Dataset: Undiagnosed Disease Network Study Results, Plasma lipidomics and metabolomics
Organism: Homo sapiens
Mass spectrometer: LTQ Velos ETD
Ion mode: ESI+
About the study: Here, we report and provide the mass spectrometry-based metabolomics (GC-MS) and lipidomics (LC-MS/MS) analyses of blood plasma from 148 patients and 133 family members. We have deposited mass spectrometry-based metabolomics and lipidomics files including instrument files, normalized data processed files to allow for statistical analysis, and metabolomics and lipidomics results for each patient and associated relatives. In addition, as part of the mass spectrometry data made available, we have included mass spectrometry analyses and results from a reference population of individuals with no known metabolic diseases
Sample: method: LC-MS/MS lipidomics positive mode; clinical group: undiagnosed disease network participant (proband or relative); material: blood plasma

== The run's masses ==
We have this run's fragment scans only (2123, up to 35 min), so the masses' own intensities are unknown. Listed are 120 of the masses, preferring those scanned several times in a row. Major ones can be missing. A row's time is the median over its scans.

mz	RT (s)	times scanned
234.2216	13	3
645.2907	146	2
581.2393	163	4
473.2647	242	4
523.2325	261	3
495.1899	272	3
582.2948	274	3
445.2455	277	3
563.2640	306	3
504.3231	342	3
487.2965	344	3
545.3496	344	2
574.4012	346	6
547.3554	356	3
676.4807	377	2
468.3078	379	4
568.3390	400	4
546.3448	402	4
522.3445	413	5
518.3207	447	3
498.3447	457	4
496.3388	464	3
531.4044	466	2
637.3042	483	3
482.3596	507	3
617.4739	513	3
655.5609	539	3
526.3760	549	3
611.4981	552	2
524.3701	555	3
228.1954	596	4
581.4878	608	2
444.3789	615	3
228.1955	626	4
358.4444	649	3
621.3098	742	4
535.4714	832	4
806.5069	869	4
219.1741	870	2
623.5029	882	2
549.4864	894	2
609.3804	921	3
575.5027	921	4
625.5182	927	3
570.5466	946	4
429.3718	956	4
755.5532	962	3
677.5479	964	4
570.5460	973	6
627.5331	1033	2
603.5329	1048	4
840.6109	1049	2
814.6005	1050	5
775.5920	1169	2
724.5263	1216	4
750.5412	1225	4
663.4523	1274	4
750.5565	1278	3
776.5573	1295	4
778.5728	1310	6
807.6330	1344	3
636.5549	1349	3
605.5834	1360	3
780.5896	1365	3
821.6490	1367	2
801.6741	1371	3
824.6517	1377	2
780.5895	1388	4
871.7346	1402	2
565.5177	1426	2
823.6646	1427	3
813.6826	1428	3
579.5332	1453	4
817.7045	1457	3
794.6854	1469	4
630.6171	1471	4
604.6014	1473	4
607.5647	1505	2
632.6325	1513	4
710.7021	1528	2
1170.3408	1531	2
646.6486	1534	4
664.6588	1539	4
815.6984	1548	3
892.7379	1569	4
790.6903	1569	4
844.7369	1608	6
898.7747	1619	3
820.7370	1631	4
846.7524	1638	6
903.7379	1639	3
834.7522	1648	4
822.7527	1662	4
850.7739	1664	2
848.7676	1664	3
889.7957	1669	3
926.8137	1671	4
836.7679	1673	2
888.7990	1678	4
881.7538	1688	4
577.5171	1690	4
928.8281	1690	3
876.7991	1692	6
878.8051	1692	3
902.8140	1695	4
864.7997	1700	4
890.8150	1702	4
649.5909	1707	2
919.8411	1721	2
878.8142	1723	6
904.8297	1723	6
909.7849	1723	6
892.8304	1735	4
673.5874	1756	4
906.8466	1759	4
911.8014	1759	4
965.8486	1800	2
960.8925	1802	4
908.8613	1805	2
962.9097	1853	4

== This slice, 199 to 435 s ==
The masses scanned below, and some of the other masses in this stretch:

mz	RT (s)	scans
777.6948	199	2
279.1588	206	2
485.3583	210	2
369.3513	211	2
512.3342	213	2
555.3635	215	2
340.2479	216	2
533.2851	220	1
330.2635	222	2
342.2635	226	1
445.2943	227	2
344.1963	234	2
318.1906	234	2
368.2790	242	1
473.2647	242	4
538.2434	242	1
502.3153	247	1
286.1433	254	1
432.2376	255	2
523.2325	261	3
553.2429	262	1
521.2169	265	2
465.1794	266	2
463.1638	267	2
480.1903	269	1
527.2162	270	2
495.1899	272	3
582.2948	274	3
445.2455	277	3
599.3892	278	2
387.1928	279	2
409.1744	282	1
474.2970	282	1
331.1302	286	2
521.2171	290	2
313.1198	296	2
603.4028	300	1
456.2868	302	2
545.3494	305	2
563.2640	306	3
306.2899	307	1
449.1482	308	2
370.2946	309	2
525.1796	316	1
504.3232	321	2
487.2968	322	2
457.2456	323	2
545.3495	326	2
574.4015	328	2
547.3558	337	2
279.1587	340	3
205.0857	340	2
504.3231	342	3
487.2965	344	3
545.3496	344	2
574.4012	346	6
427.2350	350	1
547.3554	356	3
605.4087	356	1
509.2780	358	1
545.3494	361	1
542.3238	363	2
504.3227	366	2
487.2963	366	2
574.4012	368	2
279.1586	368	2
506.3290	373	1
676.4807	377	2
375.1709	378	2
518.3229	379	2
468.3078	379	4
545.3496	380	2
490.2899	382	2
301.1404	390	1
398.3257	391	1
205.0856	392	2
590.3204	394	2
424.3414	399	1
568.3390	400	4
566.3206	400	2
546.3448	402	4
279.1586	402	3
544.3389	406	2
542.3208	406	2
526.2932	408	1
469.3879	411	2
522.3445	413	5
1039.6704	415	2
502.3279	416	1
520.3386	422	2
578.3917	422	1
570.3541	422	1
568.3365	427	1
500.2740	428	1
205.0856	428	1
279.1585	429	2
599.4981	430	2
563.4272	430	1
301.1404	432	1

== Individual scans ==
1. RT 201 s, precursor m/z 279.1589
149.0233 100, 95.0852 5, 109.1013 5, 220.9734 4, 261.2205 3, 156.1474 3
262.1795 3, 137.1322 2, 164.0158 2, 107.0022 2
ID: C16H23O4+; most likely C16H22O4 as [M+H]+. No structure assigned. Estimated probability 0.94. Likely class: Benzene and substituted derivatives.
Assigned peaks:
149.0233 C8H5O3+
109.1013 C8H13+
95.0852 C7H11+

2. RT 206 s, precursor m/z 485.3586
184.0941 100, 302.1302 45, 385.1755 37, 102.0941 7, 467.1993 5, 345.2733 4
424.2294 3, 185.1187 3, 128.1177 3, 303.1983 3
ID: Ion formula probably C26H49N2O6+. A better scan would help confirm this. Much of the strong signal is not assigned to this ion.

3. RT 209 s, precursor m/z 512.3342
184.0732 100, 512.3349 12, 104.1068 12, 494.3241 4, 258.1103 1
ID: A weak lead: LPC 16:0;O, C24H50NO8P, [M+H]+. Estimated probability 0.99.
Assigned peaks:
512.3349 precursor
494.3241 C24H49NO7P+
184.0732 C5H15NO4P+
104.1068 C5H14NO+

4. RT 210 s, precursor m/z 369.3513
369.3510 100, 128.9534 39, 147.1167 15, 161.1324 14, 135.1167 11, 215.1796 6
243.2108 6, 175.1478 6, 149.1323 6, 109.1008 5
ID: [M+H-H2O]+ of C27H46O; best candidate, uncertain: Cholesterol, CC(C)CCCC(C)C1CCC2C3CC=C4CC(O)CCC4(C)C3CCC12C. Estimated probability 0.59. Likely class: Steroids and steroid derivatives.
Possible structures for C27H46O [M+H-H2O]+ (probability):
Cholesterol, CC(C)CCCC(C)C1CCC2C3CC=C4CC(O)CCC4(C)C3CCC12C, p=0.59
something else, p=0.41
Assigned peaks:
369.3510 precursor
243.2108 C18H27+
215.1796 C16H23+
175.1478 C13H19+
161.1324 C12H17+
149.1323 C11H17+
147.1167 C11H15+
135.1167 C10H15+
109.1008 C8H13+

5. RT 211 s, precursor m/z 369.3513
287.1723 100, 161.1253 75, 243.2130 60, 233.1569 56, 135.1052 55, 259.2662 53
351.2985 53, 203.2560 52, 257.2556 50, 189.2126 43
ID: Ion formula C27H45+; adduct and structure open. A better scan would help confirm this. Much of the strong signal is not assigned to this ion.

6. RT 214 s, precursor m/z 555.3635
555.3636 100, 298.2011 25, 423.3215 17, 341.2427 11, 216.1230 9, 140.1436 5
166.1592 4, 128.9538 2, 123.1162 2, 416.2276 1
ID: Neutral losses: C5H8O4 to 423.3215. By mass alone: 166.1592 C11H20N+, 140.1436 C9H18N+, 123.1162 C9H15+. Candidate ion formulas, none certain: C29H51N2O8+, score 0.21.

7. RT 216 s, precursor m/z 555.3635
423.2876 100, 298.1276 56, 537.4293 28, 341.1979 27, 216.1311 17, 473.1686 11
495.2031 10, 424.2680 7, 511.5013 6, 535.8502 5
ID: Ion formula probably C32H52NaO6+.

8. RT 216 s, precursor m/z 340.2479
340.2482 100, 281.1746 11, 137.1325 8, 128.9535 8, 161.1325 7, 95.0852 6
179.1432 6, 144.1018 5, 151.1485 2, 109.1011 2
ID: Ion formula probably C19H34NO4+. Estimated probability 0.90. Likely class: Fatty Acyls.
Assigned peaks:
340.2482 precursor
281.1746 C16H25O4+
179.1432 C12H19O+
161.1325 C12H17+
151.1485 C11H19+
144.1018 C7H14NO2+
137.1325 C10H17+
109.1011 C8H13+
95.0852 C7H11+

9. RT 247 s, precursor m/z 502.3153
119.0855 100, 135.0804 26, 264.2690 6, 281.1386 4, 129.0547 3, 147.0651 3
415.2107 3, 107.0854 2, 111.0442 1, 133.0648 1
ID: The ion is best explained as C29H44NO6+.
Assigned peaks:
264.2690 C18H34N+
135.0804 C9H11O+
119.0855 C9H11+

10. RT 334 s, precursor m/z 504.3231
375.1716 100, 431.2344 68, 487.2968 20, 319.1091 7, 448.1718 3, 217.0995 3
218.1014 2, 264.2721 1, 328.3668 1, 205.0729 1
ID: Ion formula probably C29H47NO4P+. Estimated probability 0.59.
Possible structures for C29H43O4P [M+NH4]+ (probability):
CC(C)(C)c1cc2c(c(C(C)(C)C)c1)OP(=O)(O)Oc1c(cc(C(C)(C)C)cc1C(C)(C)C)C2, p=0.47
something else, p=0.53
Assigned peaks:
487.2968 C29H44O4P+
431.2344 C25H36O4P+
375.1716 C21H28O4P+
319.1091 C17H20O4P+

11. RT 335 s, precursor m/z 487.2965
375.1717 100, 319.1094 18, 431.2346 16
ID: [M+H]+ of C29H43O4P; best candidate, uncertain: CC(C)(C)c1cc2c(c(C(C)(C)C)c1)OP(=O)(O)Oc1c(cc(C(C)(C)C)cc1C(C)(C)C)C2. Estimated probability 0.53.
Possible structures for C29H43O4P [M+H]+ (probability):
CC(C)(C)c1cc2c(c(C(C)(C)C)c1)OP(=O)(O)Oc1c(cc(C(C)(C)C)cc1C(C)(C)C)C2, p=0.53
CC(C)(C)c1ccc2c(C(C)(C)C)c1Cc1c(C(C)(C)C)ccc(c1C(C)(C)C)OP(=O)(O)O2, p=0.04
COP1(=O)Oc2c(cc(C(C)(C)C)cc2C(C)(C)C)-c2cc(C(C)(C)C)cc(C(C)(C)C)c2O1, p=0.04
CC(C)(C)c1cc2c(c(C(C)(C)C)c1)Cc1c(cc(C(C)(C)C)cc1C(C)(C)C)OP(=O)(O)O2, p=0.04
something else, p=0.35
Assigned peaks:
431.2346 C25H36O4P+
375.1717 C21H28O4P+
319.1094 C17H20O4P+

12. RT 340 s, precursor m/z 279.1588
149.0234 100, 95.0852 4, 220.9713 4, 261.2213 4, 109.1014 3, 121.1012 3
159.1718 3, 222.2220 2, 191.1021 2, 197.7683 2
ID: C16H23O4+; most likely C16H22O4 as [M+H]+. No structure assigned. Estimated probability 0.79. Likely class: Benzene and substituted derivatives. A better scan would help confirm this.
Possible structures for C16H22O4 [M+H]+ (probability):
Diisobutyl phthalate, CC(C)COC(=O)c1ccccc1C(=O)OCC(C)C, p=0.23
Octyl hydrogen phthalate, CCCCCCCCOC(=O)c1ccccc1C(=O)O, p=0.06
Dibutyl phthalate, CCCCOC(=O)c1ccccc1C(=O)OCCCC, p=0.05
something else, p=0.66
Assigned peaks:
149.0234 C8H5O3+
95.0852 C7H11+

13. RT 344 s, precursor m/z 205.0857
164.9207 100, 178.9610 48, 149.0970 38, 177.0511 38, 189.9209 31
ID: Reads as inorganic or metal-containing ion. A better scan would help confirm this. Estimated probability 0.78.

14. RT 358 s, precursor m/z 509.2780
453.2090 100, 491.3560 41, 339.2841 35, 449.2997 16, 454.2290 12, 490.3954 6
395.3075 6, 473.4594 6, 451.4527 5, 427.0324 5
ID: Ion formula C29H43NaO4P+; adduct and structure open. Another ion of the same compound would help confirm this.

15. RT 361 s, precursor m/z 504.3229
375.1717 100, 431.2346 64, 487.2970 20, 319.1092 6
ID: Ion formula probably C29H47NO4P+. Estimated probability 0.59.
Possible structures for C29H43O4P [M+NH4]+ (probability):
CC(C)(C)c1cc2c(c(C(C)(C)C)c1)OP(=O)(O)Oc1c(cc(C(C)(C)C)cc1C(C)(C)C)C2, p=0.47
something else, p=0.53
Assigned peaks:
487.2970 C29H44O4P+
431.2346 C25H36O4P+
375.1717 C21H28O4P+
319.1092 C17H20O4P+

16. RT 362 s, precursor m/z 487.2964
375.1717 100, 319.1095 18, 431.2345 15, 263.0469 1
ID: [M+H]+ of C29H43O4P; best candidate, uncertain: CC(C)(C)c1cc2c(c(C(C)(C)C)c1)OP(=O)(O)Oc1c(cc(C(C)(C)C)cc1C(C)(C)C)C2. Estimated probability 0.54.
Possible structures for C29H43O4P [M+H]+ (probability):
CC(C)(C)c1cc2c(c(C(C)(C)C)c1)OP(=O)(O)Oc1c(cc(C(C)(C)C)cc1C(C)(C)C)C2, p=0.54
CC(C)(C)c1ccc2c(C(C)(C)C)c1Cc1c(C(C)(C)C)ccc(c1C(C)(C)C)OP(=O)(O)O2, p=0.04
COP1(=O)Oc2c(cc(C(C)(C)C)cc2C(C)(C)C)-c2cc(C(C)(C)C)cc(C(C)(C)C)c2O1, p=0.04
CC(C)(C)c1cc2c(c(C(C)(C)C)c1)Cc1c(cc(C(C)(C)C)cc1C(C)(C)C)OP(=O)(O)O2, p=0.04
something else, p=0.34
Assigned peaks:
431.2345 C25H36O4P+
375.1717 C21H28O4P+
319.1095 C17H20O4P+

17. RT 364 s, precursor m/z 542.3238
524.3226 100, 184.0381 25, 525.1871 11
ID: Ion formula probably C28H49NO7P+. A better scan would help confirm this. Much of the strong signal is not assigned to this ion.

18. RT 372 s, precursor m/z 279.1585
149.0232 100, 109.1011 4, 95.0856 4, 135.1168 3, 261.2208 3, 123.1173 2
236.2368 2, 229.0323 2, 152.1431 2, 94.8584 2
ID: [M+H]+ of C16H22O4; a weak lead is Dibutyl phthalate, CCCCOC(=O)c1ccccc1C(=O)OCCCC or something close to it. Estimated probability 0.52. Likely class: Benzene and substituted derivatives.
Assigned peaks:
149.0232 C8H5O3+
109.1011 C8H13+

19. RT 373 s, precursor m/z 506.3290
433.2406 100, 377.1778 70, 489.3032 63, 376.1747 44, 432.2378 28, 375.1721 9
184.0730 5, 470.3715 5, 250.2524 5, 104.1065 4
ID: Neutral losses: NH3 to 489.3032. Candidate ion formulas, none certain: C29H48NO4S+, score 0.60; C23H49NNaO9+, score 0.14. Assuming C29H48NO4S+: fragments: 489.3032 C29H45O4S+, 433.2406 C25H37O4S+, 377.1778 C21H29O4S+, 250.2524 C17H32N+, 104.1065 C5H14NO+.

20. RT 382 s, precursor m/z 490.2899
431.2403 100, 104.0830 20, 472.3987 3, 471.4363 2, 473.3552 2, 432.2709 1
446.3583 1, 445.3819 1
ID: Lipid LPC 14:0 (C22H46NO7P, [M+Na]+); chains and positions are not fixed. A better scan would help confirm this. Estimated probability 0.92.

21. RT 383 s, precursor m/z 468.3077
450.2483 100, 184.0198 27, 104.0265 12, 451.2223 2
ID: Elutes with scan 20, and together they fit one molecule, C22H46NO7P, as [M+Na]+ there and [M+H]+ here. The ion is then C22H47NO7P+.

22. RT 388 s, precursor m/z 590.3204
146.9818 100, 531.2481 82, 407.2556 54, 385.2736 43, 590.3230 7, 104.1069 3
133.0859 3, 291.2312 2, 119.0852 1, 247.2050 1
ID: Likely the lipid LPC 22:6 (C30H50NO7P, [M+Na]+). Estimated probability 0.76.
Assigned peaks:
590.3230 precursor
531.2481 C27H41NaO7P+
385.2736 C25H37O3+
146.9818 C2H5NaO4P+

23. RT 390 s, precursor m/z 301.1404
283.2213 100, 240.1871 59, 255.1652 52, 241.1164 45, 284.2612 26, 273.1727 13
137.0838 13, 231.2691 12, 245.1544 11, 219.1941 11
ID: Ion formula C16H22NaO4+; adduct and structure open. Another ion of the same compound would help confirm this. Much of the strong signal is not assigned to this ion.

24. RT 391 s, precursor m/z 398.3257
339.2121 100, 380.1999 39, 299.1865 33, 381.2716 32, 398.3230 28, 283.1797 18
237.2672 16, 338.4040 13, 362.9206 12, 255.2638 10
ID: Ion formula probably C23H44NO4+. A better scan would help confirm this. Much of the strong signal is not assigned to this ion.

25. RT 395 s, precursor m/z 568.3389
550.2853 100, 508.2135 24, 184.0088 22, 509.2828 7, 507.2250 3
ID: Ion formula C30H51NO7P+; adduct and structure open. A better scan would help confirm this. Much of the strong signal is not assigned to this ion.

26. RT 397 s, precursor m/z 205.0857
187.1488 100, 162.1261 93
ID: Ion formula probably C12H13O3+. A better scan would help confirm this.

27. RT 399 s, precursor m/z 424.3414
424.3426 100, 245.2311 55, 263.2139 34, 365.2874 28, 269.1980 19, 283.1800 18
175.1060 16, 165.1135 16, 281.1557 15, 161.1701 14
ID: Ion formula probably C25H46NO4+. A better scan would help confirm this. Much of the strong signal is not assigned to this ion.

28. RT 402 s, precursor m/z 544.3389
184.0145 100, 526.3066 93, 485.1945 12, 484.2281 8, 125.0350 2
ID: Ion formula probably C28H51NO7P+. A better scan would help confirm this. Estimated probability 0.85.
Assigned peaks:
526.3066 C28H47O7P+•

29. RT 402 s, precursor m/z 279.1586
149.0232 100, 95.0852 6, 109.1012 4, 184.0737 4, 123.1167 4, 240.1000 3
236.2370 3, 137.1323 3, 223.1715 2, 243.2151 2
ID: [M+H]+ of C16H22O4; a weak lead is Dibutyl phthalate, CCCCOC(=O)c1ccccc1C(=O)OCCCC or something close to it. Estimated probability 0.51.
Assigned peaks:
149.0232 C8H5O3+
109.1012 C8H13+
95.0852 C7H11+

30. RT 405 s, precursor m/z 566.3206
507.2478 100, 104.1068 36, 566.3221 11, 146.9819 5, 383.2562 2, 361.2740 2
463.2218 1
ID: Likely the lipid LPC 20:4 (C28H50NO7P, [M+Na]+). Estimated probability 0.89.
Assigned peaks:
566.3221 precursor
507.2478 C25H41NaO7P+
146.9819 C2H5NaO4P+
104.1068 C5H14NO+

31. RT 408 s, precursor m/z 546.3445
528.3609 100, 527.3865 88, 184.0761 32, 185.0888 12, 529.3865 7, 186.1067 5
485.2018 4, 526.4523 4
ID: Ion formula probably C28H51NO7P+. What was isolated is the M+2 isotope of that ion.

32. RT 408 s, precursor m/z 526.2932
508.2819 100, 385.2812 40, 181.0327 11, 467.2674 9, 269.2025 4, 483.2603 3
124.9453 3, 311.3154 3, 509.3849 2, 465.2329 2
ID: [M+H]+ of C30H35N7O2; a weak lead is Almonertinib, C=CC(=O)Nc1cc(Nc2nccc(-c3cn(C4CC4)c4ccccc34)n2)c(OC)cc1N(C)CCN(C)C or something close to it. A better scan would help confirm this. Estimated probability 0.63.
Possible structures for C30H35N7O2 [M+H]+ (probability):
Almonertinib, C=CC(=O)Nc1cc(Nc2nccc(-c3cn(C4CC4)c4ccccc34)n2)c(OC)cc1N(C)CCN(C)C, p=0.18
something else, p=0.82
Assigned peaks:
508.2819 C30H34N7O+

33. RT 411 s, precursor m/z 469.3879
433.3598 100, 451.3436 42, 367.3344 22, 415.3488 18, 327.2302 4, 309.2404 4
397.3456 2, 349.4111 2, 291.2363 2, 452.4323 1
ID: Ion formula probably C28H53O5+. A better scan would help confirm this.

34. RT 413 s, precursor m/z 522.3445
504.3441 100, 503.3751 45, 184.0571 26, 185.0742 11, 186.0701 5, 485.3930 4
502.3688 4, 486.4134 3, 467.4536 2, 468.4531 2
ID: Ion formula probably C26H51NO7P+. What was isolated is the M+2 isotope of that ion.

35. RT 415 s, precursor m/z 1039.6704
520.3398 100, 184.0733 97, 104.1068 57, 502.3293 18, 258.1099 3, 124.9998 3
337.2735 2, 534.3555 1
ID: Ion formula probably C52H101N2O14P2+. Estimated probability 0.84. Likely class: Glycerophospholipids.
Assigned peaks:
184.0733 C5H15NO4P+
104.1068 C5H14NO+

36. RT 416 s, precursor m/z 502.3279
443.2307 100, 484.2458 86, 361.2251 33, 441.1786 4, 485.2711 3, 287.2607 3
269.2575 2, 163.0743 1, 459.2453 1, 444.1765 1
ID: Ion formula probably C26H49NO6P+. A better scan would help confirm this. Much of the strong signal is not assigned to this ion.

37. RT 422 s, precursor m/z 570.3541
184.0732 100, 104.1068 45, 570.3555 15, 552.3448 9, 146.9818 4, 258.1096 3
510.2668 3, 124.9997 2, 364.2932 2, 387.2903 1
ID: Lipid LPC 22:5 (C30H52NO7P, [M+H]+); chains and positions are not fixed. Estimated probability 0.91.
Assigned peaks:
570.3555 precursor
552.3448 C30H51NO6P+
184.0732 C5H15NO4P+
104.1068 C5H14NO+

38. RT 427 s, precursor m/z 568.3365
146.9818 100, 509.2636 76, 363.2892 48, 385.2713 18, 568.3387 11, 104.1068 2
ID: Likely the lipid LPC 20:3 (C28H52NO7P, [M+Na]+). Estimated probability 0.82.
Assigned peaks:
568.3387 precursor
509.2636 C25H43NaO7P+
363.2892 C23H39O3+
146.9818 C2H5NaO4P+

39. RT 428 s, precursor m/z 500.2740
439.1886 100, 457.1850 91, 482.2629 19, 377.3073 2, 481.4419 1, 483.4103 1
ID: Ion formula C23H44NNaO7P+; adduct and structure open. A better scan would help confirm this. Much of the strong signal is not assigned to this ion.

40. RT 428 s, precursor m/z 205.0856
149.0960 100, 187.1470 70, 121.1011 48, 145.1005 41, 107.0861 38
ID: Ion formula C12H13O3+; adduct and structure open. Estimated probability 0.94.
Assigned peaks:
149.0960 C10H13O+
121.1011 C9H13+
107.0861 C8H11+

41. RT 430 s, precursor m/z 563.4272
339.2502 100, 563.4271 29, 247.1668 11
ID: Ion formula probably C32H60NaO6+. Estimated probability 0.69.
Assigned peaks:
563.4271 precursor
339.2502 C18H36NaO4+
247.1668 C14H24NaO2+

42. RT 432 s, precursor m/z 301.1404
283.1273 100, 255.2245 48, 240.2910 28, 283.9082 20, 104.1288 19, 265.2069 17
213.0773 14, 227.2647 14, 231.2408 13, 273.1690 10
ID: Ion formula C16H22NaO4+; adduct and structure open. Another ion of the same compound would help confirm this. Much of the strong signal is not assigned to this ion.

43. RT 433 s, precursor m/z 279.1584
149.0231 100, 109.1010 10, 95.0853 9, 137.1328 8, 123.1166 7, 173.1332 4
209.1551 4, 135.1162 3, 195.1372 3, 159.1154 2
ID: [M+H]+ of C16H22O4; a weak lead is Dibutyl phthalate, CCCCOC(=O)c1ccccc1C(=O)OCCCC or something close to it. Estimated probability 0.50. Likely class: Benzene and substituted derivatives.
Assigned peaks:
149.0231 C8H5O3+
137.1328 C10H17+
123.1166 C9H15+
109.1010 C8H13+
95.0853 C7H11+

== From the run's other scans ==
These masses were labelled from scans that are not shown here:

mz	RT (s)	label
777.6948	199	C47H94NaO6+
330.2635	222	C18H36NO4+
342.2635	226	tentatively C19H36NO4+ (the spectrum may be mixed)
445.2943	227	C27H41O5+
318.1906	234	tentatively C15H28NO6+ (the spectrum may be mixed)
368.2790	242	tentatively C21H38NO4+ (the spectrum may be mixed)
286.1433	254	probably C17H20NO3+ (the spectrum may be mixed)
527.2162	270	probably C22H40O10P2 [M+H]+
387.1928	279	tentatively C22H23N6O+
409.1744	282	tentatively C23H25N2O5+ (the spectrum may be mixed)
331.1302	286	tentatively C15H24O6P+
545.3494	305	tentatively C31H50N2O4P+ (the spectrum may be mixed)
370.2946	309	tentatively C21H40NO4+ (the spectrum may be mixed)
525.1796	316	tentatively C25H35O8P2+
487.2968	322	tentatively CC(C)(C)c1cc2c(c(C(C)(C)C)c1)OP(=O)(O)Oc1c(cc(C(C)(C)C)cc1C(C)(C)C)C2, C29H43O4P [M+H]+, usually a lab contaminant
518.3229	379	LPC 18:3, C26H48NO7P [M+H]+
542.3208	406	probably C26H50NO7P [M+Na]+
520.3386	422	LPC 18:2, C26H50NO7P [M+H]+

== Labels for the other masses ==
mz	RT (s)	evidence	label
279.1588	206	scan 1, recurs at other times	probably C16H22O4 [M+H]+ (perhaps background, or a peak's tail)
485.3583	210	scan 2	tentatively C26H49N2O6+ (the spectrum may be mixed)
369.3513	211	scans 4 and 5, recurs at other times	tentatively Cholesterol, C27H46O [M+H-H2O]+ (perhaps background, or a peak's tail)
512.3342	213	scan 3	tentatively LPC 16:0;O, C24H50NO8P [M+H]+
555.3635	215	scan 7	tentatively C32H52NaO6+
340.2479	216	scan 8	tentatively C19H34NO4+
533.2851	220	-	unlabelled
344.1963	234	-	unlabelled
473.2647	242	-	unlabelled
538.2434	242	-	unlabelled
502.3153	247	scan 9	C29H44NO6+
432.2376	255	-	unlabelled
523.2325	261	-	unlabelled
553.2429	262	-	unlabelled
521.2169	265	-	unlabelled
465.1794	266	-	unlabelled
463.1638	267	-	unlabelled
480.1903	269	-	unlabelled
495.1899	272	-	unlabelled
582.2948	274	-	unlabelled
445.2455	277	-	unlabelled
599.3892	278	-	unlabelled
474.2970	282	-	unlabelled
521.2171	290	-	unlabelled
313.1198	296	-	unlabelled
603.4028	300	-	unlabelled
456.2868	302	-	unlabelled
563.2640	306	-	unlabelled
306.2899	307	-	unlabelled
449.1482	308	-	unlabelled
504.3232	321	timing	probably [M+NH4]+ of the molecule that gives 487.2968 (C29H43O4P), usually a lab contaminant
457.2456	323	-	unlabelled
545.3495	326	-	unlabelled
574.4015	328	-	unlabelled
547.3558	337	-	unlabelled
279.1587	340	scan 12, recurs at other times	probably C16H22O4 [M+H]+ (perhaps background, or a peak's tail)
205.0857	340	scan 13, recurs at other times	probably an inorganic or metal-containing ion (perhaps background, or a peak's tail)
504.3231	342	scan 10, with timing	probably [M+NH4]+ of the molecule that gives 487.2965 (C29H43O4P), usually a lab contaminant
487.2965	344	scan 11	tentatively CC(C)(C)c1cc2c(c(C(C)(C)C)c1)OP(=O)(O)Oc1c(cc(C(C)(C)C)cc1C(C)(C)C)C2, C29H43O4P [M+H]+, usually a lab contaminant
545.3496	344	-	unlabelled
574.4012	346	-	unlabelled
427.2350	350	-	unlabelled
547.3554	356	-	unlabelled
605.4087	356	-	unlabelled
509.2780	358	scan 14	probably C29H43NaO4P+
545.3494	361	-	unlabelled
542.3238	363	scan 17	tentatively C28H49NO7P+ (the spectrum may be mixed)
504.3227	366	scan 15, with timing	probably [M+NH4]+ of the molecule that gives 487.2963 (C29H43O4P), usually a lab contaminant
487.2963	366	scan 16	tentatively CC(C)(C)c1cc2c(c(C(C)(C)C)c1)OP(=O)(O)Oc1c(cc(C(C)(C)C)cc1C(C)(C)C)C2, C29H43O4P [M+H]+, usually a lab contaminant
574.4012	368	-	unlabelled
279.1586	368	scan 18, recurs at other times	tentatively Dibutyl phthalate or an isomer, C16H22O4 [M+H]+, usually a lab contaminant (perhaps background, or a peak's tail)
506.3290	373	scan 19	unlabelled
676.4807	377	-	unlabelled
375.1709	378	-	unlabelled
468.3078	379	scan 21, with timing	probably [M+H]+ of the molecule that gives 490.2899 (likely LPC 14:0)
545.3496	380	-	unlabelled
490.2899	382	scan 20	likely LPC 14:0, C22H46NO7P [M+Na]+
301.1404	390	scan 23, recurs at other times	probably C16H22NaO4+ (the spectrum may be mixed) (perhaps background, or a peak's tail)
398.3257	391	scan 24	tentatively C23H44NO4+ (the spectrum may be mixed)
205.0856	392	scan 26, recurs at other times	tentatively C12H13O3+ (perhaps background, or a peak's tail)
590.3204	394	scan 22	likely LPC 22:6, C30H50NO7P [M+Na]+
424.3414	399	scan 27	tentatively C25H46NO4+ (the spectrum may be mixed)
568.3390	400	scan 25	probably C30H51NO7P+ (the spectrum may be mixed)
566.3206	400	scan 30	likely LPC 20:4, C28H50NO7P [M+Na]+
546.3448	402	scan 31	perhaps an isotope peak of C28H51NO7P+
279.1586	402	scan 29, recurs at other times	tentatively Dibutyl phthalate or an isomer, C16H22O4 [M+H]+, usually a lab contaminant (perhaps background, or a peak's tail)
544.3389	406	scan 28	tentatively C28H51NO7P+
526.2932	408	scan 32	tentatively Almonertinib or an isomer, C30H35N7O2 [M+H]+
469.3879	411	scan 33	tentatively C28H53O5+
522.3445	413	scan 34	perhaps an isotope peak of C26H51NO7P+
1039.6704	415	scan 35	tentatively C52H101N2O14P2+
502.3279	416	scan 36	tentatively C26H49NO6P+ (the spectrum may be mixed)
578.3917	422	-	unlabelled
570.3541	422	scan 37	LPC 22:5, C30H52NO7P [M+H]+
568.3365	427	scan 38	likely LPC 20:3, C28H52NO7P [M+Na]+
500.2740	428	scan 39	probably C23H44NNaO7P+ (the spectrum may be mixed)
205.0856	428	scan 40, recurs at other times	C12H13O3+ (perhaps background, or a peak's tail)
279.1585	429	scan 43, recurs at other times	tentatively Dibutyl phthalate or an isomer, C16H22O4 [M+H]+, usually a lab contaminant (perhaps background, or a peak's tail)
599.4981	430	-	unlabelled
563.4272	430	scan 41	tentatively C32H60NaO6+
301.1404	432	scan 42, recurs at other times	probably C16H22NaO4+ (the spectrum may be mixed) (perhaps background, or a peak's tail)

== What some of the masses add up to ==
- At 322 s, 2 masses probably come from one molecule, tentatively CC(C)(C)c1cc2c(c(C(C)(C)C)c1)OP(=O)(O)Oc1c(cc(C(C)(C)C)cc1C(C)(C)C)C2 (C29H43O4P), usually a lab contaminant: 487.2968 [M+H]+ and 504.3232 [M+NH4]+.
- At 344 s, 2 masses probably come from one molecule, tentatively CC(C)(C)c1cc2c(c(C(C)(C)C)c1)OP(=O)(O)Oc1c(cc(C(C)(C)C)cc1C(C)(C)C)C2 (C29H43O4P), usually a lab contaminant: 487.2965 [M+H]+ and 504.3231 [M+NH4]+.
- At 366 s, 2 masses probably come from one molecule, tentatively CC(C)(C)c1cc2c(c(C(C)(C)C)c1)OP(=O)(O)Oc1c(cc(C(C)(C)C)cc1C(C)(C)C)C2 (C29H43O4P), usually a lab contaminant: 487.2963 [M+H]+ and 504.3227 [M+NH4]+.
- At 382 s, 2 masses probably come from one molecule, likely LPC 14:0 (C22H46NO7P): 490.2899 [M+Na]+ and 468.3078 [M+H]+.